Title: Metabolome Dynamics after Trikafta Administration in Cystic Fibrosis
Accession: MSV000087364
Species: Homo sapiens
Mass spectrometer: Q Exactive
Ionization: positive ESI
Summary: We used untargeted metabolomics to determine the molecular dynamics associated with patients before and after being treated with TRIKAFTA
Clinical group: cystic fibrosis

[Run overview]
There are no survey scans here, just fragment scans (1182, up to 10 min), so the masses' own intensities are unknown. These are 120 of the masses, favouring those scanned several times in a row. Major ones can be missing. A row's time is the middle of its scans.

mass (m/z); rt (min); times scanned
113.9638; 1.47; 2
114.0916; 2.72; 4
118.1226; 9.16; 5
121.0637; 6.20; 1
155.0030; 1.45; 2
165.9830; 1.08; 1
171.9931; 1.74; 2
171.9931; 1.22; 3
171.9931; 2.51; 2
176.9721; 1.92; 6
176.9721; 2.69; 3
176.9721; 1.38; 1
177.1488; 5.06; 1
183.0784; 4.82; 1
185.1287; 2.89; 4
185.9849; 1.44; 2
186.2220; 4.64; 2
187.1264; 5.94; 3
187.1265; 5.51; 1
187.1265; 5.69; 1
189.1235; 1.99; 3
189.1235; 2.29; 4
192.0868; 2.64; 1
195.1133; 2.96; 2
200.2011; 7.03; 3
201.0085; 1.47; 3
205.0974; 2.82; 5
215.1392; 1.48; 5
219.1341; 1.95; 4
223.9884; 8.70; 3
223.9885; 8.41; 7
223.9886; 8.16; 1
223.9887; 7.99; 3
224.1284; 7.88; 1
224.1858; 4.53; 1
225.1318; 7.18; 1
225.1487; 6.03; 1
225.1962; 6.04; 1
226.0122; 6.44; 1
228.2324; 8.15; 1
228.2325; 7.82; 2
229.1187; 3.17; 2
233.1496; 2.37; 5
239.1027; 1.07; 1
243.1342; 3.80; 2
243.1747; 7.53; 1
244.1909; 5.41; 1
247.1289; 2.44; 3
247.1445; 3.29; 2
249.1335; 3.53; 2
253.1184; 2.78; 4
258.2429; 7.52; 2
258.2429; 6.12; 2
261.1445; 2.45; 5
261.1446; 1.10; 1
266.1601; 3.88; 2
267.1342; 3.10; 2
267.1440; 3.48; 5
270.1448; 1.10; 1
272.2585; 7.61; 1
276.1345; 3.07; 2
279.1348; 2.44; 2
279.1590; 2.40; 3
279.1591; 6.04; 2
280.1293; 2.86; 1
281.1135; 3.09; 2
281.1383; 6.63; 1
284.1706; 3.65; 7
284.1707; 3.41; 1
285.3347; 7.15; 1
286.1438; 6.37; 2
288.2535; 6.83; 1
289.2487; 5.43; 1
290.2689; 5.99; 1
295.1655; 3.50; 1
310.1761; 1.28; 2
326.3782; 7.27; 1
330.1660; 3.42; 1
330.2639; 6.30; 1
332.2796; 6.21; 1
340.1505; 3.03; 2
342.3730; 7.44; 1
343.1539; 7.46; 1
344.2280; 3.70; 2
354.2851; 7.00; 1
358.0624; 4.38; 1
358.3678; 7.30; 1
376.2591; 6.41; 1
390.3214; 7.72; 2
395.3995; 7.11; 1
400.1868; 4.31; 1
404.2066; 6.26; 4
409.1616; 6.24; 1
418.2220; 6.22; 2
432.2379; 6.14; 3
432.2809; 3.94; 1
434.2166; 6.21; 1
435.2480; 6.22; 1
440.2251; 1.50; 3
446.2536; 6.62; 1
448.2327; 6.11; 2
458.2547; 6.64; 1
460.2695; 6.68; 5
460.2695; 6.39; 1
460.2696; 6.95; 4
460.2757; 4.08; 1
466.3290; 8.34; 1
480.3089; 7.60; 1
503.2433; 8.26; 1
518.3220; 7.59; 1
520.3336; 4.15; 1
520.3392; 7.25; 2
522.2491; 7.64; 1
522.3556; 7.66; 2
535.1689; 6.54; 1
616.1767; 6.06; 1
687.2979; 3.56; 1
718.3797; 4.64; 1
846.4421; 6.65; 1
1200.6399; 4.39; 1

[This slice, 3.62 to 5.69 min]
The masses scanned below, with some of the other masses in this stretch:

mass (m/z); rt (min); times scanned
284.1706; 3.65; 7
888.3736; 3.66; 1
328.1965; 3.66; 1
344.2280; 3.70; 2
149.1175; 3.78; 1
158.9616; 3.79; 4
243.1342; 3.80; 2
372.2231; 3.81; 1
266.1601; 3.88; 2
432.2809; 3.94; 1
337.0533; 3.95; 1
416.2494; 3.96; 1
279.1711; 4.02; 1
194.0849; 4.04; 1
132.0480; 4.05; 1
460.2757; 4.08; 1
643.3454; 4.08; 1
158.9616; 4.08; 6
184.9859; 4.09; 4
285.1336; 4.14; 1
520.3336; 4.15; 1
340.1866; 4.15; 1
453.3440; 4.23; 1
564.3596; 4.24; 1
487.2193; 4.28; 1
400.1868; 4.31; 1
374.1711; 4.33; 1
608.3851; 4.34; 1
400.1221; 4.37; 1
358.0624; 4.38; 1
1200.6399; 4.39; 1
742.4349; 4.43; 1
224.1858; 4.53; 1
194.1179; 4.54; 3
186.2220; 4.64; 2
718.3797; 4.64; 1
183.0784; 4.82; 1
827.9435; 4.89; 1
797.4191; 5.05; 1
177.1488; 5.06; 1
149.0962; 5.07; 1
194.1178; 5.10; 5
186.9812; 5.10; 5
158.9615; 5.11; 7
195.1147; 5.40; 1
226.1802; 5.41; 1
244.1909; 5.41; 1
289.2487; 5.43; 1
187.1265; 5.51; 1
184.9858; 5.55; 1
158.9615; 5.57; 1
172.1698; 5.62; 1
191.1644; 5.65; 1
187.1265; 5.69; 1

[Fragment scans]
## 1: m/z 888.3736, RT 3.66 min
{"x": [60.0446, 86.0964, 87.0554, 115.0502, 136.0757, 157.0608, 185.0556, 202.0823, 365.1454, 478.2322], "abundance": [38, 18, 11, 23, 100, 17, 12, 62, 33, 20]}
C39H54N9O15+; most likely C39H53N9O15 as [M+H]+. No structure assigned. Likely class: Peptidomimetics.
Peak formulas, by exact mass:
  202.0823 C7H12N3O4+
  185.0556 C7H9N2O4+
  157.0608 C6H9N2O3+
  136.0757 C8H10NO+
  115.0502 C4H7N2O2+
  87.0554 C3H7N2O+
  86.0964 C5H12N+
  60.0446 C2H6NO+

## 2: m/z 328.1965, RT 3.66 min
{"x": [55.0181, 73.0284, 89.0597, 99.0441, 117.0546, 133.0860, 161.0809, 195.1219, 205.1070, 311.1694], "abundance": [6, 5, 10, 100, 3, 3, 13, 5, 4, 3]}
Tentatively O=C(O)CCOCCOCCOCCOCCOCCO (C13H26O8, [M+NH4]+). Likely class: Carboxylic acids and derivatives.
Peak formulas, by exact mass:
  195.1219 C8H19O5+
  161.0809 C7H13O4+
  99.0441 C5H7O2+
  89.0597 C4H9O2+
  73.0284 C3H5O2+
  55.0181 C3H3O+
Ranked candidates for C13H26O8 [M+NH4]+:
  O=C(O)CCOCCOCCOCCOCCOCCO 0.58
  not listed 0.42

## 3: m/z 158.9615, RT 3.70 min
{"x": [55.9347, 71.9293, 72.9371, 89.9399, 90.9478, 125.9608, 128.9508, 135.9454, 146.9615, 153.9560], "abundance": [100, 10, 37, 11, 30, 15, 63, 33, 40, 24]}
Reads as salt cluster ion.

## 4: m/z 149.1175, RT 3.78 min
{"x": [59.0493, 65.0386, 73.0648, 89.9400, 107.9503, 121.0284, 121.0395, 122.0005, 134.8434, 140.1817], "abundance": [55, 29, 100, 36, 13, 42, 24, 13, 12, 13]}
C7H17O3+; most likely C7H16O3 as [M+H]+. No structure assigned. Likely class: Organooxygen compounds.
Peak formulas, by exact mass:
  73.0648 C4H9O+ (loss of C3H8O2)
  65.0386 C5H5+
  59.0493 C3H7O+ (loss of C4H10O2)

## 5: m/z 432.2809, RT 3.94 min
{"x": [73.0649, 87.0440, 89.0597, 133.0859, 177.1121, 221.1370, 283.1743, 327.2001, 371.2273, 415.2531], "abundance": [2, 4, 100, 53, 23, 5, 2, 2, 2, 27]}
[M+NH4]+ of C18H38O10, probably Nonaethylene glycol, OCCOCCOCCOCCOCCOCCOCCOCCOCCO. Likely class: Organooxygen compounds.
Peak formulas, by exact mass:
  415.2531 C18H39O10+ (loss of NH3)
  177.1121 C8H17O4+ from *CCOCCOCCOCCO
  133.0859 C6H13O3+ from *CCOCCOCCO
  89.0597 C4H9O2+ from *CCOCCO
  87.0440 C4H7O2+
Ranked candidates for C18H38O10 [M+NH4]+:
  Nonaethylene glycol, OCCOCCOCCOCCOCCOCCOCCOCCOCCO 0.88
  not listed 0.12

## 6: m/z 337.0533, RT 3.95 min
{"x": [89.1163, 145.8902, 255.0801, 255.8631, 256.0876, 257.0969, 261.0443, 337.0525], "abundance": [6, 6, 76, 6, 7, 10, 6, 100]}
Best ion formula, uncertain: C19H13O4S+.
Peak formulas, by exact mass:
  337.0525 precursor
  257.0969 C19H13O+ (loss of SO3)
  255.0801 C19H11O+ (loss of H2O3S)
Ranked candidates for C19H12O4S [M+H]+:
  O=S1(=O)OC2(c3ccccc3Oc3ccccc32)c2ccccc21 0.42
  not listed 0.58

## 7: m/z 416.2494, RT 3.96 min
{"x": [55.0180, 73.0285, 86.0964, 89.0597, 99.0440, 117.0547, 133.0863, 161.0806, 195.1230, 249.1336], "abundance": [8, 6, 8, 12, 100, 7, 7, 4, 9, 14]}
C17H38NO10+; most likely C17H34O10 as [M+NH4]+. No structure assigned.
Peak formulas, by exact mass:
  195.1230 C8H19O5+
  161.0806 C7H13O4+
  133.0863 C6H13O3+
  117.0547 C5H9O3+
  99.0440 C5H7O2+
  89.0597 C4H9O2+
  73.0285 C3H5O2+
  55.0180 C3H3O+
Ranked candidates for C17H34O10 [M+NH4]+:
  O=C(O)CCOCCOCCOCCOCCOCCOCCOCCO 0.26
  O=C(CCOCCOCCOCCOCCOCCOCCO)OCCO (in silico) 0.05
  O=C(CCOCCOCCOCCOCCO)OCCOCCOCCO (in silico) 0.03
  not listed 0.66

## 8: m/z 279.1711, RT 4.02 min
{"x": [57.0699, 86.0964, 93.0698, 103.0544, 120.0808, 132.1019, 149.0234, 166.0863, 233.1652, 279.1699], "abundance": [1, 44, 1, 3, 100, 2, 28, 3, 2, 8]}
C15H23N2O3+; most likely C15H22N2O3 as [M+H]+. No structure assigned. Likely class: Carboxylic acids and derivatives.
Peak formulas, by exact mass:
  279.1699 precursor
  149.0234 C8H5O3+
  120.0808 C8H10N+
  86.0964 C5H12N+
Ranked candidates for C15H22N2O3 [M+H]+:
  H-Leu-Phe-OH, CC(C)CC(N)C(=O)NC(Cc1ccccc1)C(=O)O 0.12
  H-Phe-Leu-OH, CC(C)CC(NC(=O)C(N)Cc1ccccc1)C(=O)O 0.06
  H-Ile-Phe, CCC(C)C(N)C(=O)NC(Cc1ccccc1)C(=O)O 0.05
  Phenylalanylisoleucine, CCC(C)C(NC(=O)C(N)Cc1ccccc1)C(=O)O 0.03
  not listed 0.74

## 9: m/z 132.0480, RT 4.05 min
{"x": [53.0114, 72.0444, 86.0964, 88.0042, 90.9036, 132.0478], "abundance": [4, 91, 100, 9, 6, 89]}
Best ion formula, uncertain: C5H10NOS+. A better scan would help confirm this.

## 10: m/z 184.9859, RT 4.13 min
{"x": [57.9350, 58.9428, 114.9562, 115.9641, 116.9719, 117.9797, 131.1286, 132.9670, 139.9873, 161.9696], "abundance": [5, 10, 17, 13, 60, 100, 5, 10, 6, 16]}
Reads as inorganic or metal-containing ion.

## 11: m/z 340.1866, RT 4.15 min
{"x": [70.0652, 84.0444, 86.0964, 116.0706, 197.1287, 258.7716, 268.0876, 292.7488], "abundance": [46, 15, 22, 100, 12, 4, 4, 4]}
Tentatively CCC(C)C(NC(=O)C1CCC(=O)N1)C(=O)N1CCCC1C(=O)O or a related isomer (C16H25N3O5, [M+H]+).
Peak formulas, by exact mass:
  197.1287 C10H17N2O2+
  116.0706 C5H10NO2+
  86.0964 C5H12N+
  84.0444 C4H6NO+
  70.0652 C4H8N+

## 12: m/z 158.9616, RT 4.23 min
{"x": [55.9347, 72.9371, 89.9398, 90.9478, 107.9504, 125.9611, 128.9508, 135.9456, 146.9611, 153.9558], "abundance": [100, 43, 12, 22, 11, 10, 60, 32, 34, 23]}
Reads as salt cluster ion.

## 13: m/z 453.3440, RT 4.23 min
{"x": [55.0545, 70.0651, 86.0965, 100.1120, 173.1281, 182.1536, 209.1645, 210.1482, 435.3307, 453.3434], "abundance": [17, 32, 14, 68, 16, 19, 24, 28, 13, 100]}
The ion is C24H45N4O4+. Likely class: Lactams. A better scan would help confirm this.
Peak formulas, by exact mass:
  453.3434 precursor
  210.1482 C12H20NO2+
  209.1645 C12H21N2O+
  182.1536 C11H20NO+
  173.1281 C8H17N2O2+
  100.1120 C6H14N+
  86.0965 C5H12N+
  70.0651 C4H8N+
  55.0545 C4H7+

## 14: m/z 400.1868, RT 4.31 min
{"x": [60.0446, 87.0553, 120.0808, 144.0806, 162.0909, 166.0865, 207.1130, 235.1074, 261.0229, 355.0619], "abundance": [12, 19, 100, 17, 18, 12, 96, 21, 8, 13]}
[M+H]+ of C21H25N3O5; probably Ser-Phe-Phe, NC(CO)C(=O)NC(Cc1ccccc1)C(=O)NC(Cc1ccccc1)C(=O)O or a near isomer.
Peak formulas, by exact mass:
  235.1074 C12H15N2O3+
  207.1130 C11H15N2O2+
  166.0865 C9H12NO2+
  162.0909 C10H12NO+
  144.0806 C10H10N+
  120.0808 C8H10N+
  87.0553 C3H7N2O+
  60.0446 C2H6NO+

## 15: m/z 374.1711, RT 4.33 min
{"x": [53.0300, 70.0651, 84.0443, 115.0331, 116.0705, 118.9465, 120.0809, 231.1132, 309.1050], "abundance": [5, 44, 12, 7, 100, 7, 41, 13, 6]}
Tentatively O=C1CCC(C(=O)NC(Cc2ccccc2)C(=O)N2CCCC2C(=O)O)N1 or a related isomer (C19H23N3O5, [M+H]+).
Peak formulas, by exact mass:
  231.1132 C13H15N2O2+
  120.0809 C8H10N+
  116.0705 C5H10NO2+
  84.0443 C4H6NO+
  70.0651 C4H8N+

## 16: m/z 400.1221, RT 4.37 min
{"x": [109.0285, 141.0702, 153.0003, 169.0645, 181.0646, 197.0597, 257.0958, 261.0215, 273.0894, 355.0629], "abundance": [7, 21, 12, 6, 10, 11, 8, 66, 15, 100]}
Best ion formula, uncertain: C21H22NO5S+.
Peak formulas, by exact mass:
  355.0629 C19H15O5S+ (loss of C2H7N)
  261.0215 C13H9O4S+
  257.0958 C19H13O+
  197.0597 C13H9O2+
  181.0646 C13H9O+
  169.0645 C12H9O+
  153.0003 C7H5O2S+
  141.0702 C11H9+
  109.0285 C6H5O2+

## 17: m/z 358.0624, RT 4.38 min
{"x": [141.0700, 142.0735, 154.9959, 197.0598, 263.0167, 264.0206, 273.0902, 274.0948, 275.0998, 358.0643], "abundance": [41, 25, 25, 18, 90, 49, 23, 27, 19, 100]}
Reads as metal adduct ion.

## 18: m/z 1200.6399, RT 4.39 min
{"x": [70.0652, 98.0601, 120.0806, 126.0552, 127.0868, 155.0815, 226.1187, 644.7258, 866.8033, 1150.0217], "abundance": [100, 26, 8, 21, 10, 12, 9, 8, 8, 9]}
By mass alone: 155.0815 C7H11N2O2+, 127.0868 C6H11N2O+, 126.0552 C6H8NO2+, 120.0806 C8H10N+, 98.0601 C5H8NO+, 70.0652 C4H8N+. Often a marker: 70.0652 (proline immonium); isomers are possible.

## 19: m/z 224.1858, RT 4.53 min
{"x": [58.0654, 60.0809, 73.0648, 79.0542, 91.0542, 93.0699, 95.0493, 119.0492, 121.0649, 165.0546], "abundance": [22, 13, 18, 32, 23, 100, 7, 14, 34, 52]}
Best ion formula, uncertain: C10H26NO4+.
Peak formulas, by exact mass:
  95.0493 C6H7O+
  93.0699 C7H9+
  91.0542 C7H7+
  79.0542 C6H7+
  73.0648 C4H9O+

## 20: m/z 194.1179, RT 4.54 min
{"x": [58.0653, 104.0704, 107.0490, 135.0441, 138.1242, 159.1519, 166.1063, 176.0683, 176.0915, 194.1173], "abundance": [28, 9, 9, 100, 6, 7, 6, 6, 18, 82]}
Tentatively (4-carboxyphenyl)methyl-trimethylazanium, C[N+](C)(C)Cc1ccc(C(=O)O)cc1 (C11H16NO2, [M]+).
Peak formulas, by exact mass:
  194.1173 precursor
  135.0441 C8H7O2+ (loss of C3H9N)
  107.0490 C7H7O+ (loss of C4H9NO)
  104.0704 C4H10NO2+ (loss of C7H6)
  58.0653 C3H8N+
Ranked candidates for C11H16NO2 [M]+:
  (4-carboxyphenyl)methyl-trimethylazanium, C[N+](C)(C)Cc1ccc(C(=O)O)cc1 0.55
  (3-carboxyphenyl)methyl-trimethylazanium, C[N+](C)(C)Cc1cccc(C(=O)O)c1 0.06
  not listed 0.39

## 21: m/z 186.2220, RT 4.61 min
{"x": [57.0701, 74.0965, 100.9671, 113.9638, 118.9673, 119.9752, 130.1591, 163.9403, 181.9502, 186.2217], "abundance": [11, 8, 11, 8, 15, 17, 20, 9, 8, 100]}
The ion is C12H28N+.

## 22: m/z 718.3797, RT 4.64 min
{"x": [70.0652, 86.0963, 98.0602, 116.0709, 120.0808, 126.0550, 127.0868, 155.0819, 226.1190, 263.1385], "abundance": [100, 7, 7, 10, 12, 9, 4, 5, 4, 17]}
By mass alone: 126.0550 C6H8NO2+, 120.0808 C8H10N+, 116.0709 C5H10NO2+, 98.0602 C5H8NO+, 86.0963 C5H12N+, 70.0652 C4H8N+. Often a marker: 70.0652 (proline immonium); isomers are possible.

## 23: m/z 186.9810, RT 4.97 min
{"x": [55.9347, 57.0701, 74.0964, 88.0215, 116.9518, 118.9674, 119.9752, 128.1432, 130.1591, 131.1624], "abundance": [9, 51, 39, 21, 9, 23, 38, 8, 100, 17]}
Reads as inorganic or metal-containing ion. A better scan would help confirm this.

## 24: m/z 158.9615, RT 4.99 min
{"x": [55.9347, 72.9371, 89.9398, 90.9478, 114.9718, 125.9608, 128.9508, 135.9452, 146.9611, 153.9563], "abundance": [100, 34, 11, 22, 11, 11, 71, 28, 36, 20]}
Reads as salt cluster ion.

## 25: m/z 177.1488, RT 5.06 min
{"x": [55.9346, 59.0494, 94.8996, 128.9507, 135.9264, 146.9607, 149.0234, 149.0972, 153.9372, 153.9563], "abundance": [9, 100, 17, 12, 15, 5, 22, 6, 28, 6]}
Best ion formula, uncertain: C9H21O3+.
Peak formulas, by exact mass:
  59.0494 C3H7O+

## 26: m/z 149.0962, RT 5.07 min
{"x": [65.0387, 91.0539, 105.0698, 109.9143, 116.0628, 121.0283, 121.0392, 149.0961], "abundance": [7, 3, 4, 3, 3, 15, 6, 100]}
Best ion formula, uncertain: C10H13O+.

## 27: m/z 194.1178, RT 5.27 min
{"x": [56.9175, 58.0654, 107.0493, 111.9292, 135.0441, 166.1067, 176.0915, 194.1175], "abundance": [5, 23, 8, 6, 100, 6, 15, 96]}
Tentatively (4-carboxyphenyl)methyl-trimethylazanium, C[N+](C)(C)Cc1ccc(C(=O)O)cc1 (C11H16NO2, [M]+).
Peak formulas, by exact mass:
  194.1175 precursor
  135.0441 C8H7O2+ (loss of C3H9N)
  107.0493 C7H7O+ (loss of C4H9NO)
  58.0654 C3H8N+
Ranked candidates for C11H16NO2 [M]+:
  (4-carboxyphenyl)methyl-trimethylazanium, C[N+](C)(C)Cc1ccc(C(=O)O)cc1 0.56
  (3-carboxyphenyl)methyl-trimethylazanium, C[N+](C)(C)Cc1cccc(C(=O)O)c1 0.06
  not listed 0.38

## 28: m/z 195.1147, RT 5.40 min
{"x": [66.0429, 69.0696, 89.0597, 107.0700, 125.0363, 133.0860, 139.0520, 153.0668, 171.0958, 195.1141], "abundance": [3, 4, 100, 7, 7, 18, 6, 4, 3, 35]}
Best ion formula, uncertain: C8H20O3P+. A better scan would help confirm this.

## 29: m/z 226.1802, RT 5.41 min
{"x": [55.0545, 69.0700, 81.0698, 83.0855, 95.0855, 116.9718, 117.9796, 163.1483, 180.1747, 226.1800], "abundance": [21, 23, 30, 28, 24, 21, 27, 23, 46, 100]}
Best ion formula, uncertain: C13H24NO2+.
Peak formulas, by exact mass:
  226.1800 precursor
  180.1747 C12H22N+ (loss of CH2O2)
  163.1483 C12H19+ (loss of CH5NO2)
  95.0855 C7H11+
  83.0855 C6H11+
  81.0698 C6H9+
  69.0700 C5H9+
  55.0545 C4H7+
Ranked candidates for C13H25NO3 [M+H-H2O]+:
  13-amino-13-oxotridecanoic acid, NC(=O)CCCCCCCCCCCC(=O)O (in silico) 0.11
  not listed 0.89

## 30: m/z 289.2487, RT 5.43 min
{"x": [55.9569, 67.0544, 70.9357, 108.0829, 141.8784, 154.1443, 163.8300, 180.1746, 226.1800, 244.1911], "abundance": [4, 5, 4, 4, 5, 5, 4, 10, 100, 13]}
Best ion formula, uncertain: C15H33N2O3+.
Peak formulas, by exact mass:
  244.1911 C13H26NO3+ (loss of C2H7N)
  226.1800 C13H24NO2+
  180.1746 C12H22N+
  67.0544 C5H7+

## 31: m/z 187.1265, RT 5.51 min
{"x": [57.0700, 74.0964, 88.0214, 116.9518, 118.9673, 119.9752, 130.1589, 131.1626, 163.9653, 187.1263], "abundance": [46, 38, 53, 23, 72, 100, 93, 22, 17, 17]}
The ion is C9H19N2S+. A better scan would help confirm this.

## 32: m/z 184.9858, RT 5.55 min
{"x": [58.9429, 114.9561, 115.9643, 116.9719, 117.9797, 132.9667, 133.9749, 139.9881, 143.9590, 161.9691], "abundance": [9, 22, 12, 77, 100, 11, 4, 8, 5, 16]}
Reads as inorganic or metal-containing ion.

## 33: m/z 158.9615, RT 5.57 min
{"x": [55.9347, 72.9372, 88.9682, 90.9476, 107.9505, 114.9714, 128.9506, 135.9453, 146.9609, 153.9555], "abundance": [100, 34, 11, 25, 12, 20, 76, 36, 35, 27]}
Reads as salt cluster ion.

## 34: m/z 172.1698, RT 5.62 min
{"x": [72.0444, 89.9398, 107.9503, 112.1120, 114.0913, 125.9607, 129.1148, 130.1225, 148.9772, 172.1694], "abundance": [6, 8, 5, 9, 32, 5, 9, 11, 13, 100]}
Tentatively WS-23, CNC(=O)C(C)(C(C)C)C(C)C (C10H21NO, [M+H]+).
Peak formulas, by exact mass:
  172.1694 precursor
  130.1225 C7H16NO+ (loss of C3H6)
  114.0913 C6H12NO+ (loss of C4H10)
  112.1120 C7H14N+ (loss of C3H8O)
  72.0444 C3H6NO+
Ranked candidates for C10H21NO [M+H]+:
  WS-23, CNC(=O)C(C)(C(C)C)C(C)C 0.54
  not listed 0.46

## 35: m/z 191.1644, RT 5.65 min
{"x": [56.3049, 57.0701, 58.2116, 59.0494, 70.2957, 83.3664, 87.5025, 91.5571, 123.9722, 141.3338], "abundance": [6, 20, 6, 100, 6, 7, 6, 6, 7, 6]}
C10H23O3+; most likely C10H22O3 as [M+H]+. No structure assigned.
Peak formulas, by exact mass:
  59.0494 C3H7O+
  57.0701 C4H9+
Ranked candidates for C10H22O3 [M+H]+:
  1-(1-butoxypropan-2-yloxy)propan-2-ol, CCCCOCC(C)OCC(C)O 0.22
  1-(1-butan-2-yloxypropan-2-yloxy)propan-2-ol, CCC(C)OCC(C)OCC(C)O 0.03
  not listed 0.75

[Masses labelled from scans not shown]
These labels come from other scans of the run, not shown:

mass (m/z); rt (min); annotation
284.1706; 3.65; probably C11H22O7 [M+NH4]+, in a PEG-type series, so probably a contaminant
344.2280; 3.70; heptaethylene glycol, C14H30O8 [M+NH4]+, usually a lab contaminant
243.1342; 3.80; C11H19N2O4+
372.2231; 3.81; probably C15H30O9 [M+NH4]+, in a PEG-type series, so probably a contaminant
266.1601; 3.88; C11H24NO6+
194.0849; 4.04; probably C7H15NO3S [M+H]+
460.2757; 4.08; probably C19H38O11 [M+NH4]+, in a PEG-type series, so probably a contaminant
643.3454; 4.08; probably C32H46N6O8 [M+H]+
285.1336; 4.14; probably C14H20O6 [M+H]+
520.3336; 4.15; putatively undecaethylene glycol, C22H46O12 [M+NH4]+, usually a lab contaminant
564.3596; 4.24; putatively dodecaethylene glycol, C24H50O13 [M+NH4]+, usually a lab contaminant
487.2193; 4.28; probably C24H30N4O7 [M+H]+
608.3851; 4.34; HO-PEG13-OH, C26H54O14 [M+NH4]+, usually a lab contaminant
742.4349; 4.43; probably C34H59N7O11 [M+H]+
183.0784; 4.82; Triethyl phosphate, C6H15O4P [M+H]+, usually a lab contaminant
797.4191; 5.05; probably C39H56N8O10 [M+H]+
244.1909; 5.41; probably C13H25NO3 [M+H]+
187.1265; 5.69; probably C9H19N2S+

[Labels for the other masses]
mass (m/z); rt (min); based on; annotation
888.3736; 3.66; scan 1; probably C39H53N9O15 [M+H]+
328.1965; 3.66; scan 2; tentatively O=C(O)CCOCCOCCOCCOCCOCCO, C13H26O8 [M+NH4]+, usually a lab contaminant
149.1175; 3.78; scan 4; probably C7H16O3 [M+H]+
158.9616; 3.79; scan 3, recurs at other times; probably a salt cluster ion (perhaps background, or a peak's tail)
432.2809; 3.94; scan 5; likely Nonaethylene glycol, C18H38O10 [M+NH4]+, usually a lab contaminant
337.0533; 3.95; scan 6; tentatively C19H13O4S+
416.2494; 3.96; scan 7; probably C17H34O10 [M+NH4]+, in a PEG-type series, so probably a contaminant
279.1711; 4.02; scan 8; probably C15H22N2O3 [M+H]+
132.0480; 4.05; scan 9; tentatively C5H10NOS+
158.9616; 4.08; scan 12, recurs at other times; probably a salt cluster ion (perhaps background, or a peak's tail)
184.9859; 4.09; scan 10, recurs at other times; probably an inorganic or metal-containing ion (perhaps background, or a peak's tail)
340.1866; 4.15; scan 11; tentatively CCC(C)C(NC(=O)C1CCC(=O)N1)C(=O)N1CCCC1C(=O)O or an isomer, C16H25N3O5 [M+H]+
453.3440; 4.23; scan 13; probably C24H45N4O4+
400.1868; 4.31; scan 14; likely Ser-Phe-Phe or an isomer, C21H25N3O5 [M+H]+
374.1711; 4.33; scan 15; tentatively O=C1CCC(C(=O)NC(Cc2ccccc2)C(=O)N2CCCC2C(=O)O)N1 or an isomer, C19H23N3O5 [M+H]+
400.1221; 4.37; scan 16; tentatively C21H22NO5S+
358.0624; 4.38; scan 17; probably a metal adduct ion
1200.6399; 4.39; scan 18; unknown
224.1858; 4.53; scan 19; tentatively C10H26NO4+
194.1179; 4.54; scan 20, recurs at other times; tentatively (4-carboxyphenyl)methyl-trimethylazanium, C11H16NO2 [M]+, usually a lab contaminant (perhaps background, or a peak's tail)
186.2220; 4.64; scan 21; probably C12H28N+
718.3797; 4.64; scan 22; unknown
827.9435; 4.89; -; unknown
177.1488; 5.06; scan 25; tentatively C9H21O3+
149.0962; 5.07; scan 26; tentatively C10H13O+
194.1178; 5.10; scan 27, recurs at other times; tentatively (4-carboxyphenyl)methyl-trimethylazanium, C11H16NO2 [M]+, usually a lab contaminant (perhaps background, or a peak's tail)
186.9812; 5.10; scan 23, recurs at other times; probably an inorganic or metal-containing ion (perhaps background, or a peak's tail)
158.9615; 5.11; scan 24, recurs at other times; probably a salt cluster ion (perhaps background, or a peak's tail)
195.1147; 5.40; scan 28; tentatively C8H20O3P+
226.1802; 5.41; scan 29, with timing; probably [M+H-H2O]+ of the molecule that gives 244.1909 (C13H25NO3)
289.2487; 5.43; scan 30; tentatively C15H33N2O3+
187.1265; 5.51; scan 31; probably C9H19N2S+
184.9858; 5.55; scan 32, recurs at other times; probably an inorganic or metal-containing ion (perhaps background, or a peak's tail)
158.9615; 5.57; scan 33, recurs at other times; probably a salt cluster ion (perhaps background, or a peak's tail)
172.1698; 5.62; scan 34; tentatively WS-23, C10H21NO [M+H]+, usually a lab contaminant
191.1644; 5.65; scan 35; probably C10H22O3 [M+H]+

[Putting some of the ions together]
- At 5.41 min, 2 masses probably come from one molecule, C13H25NO3: 244.1909 [M+H]+ and 226.1802 [M+H-H2O]+.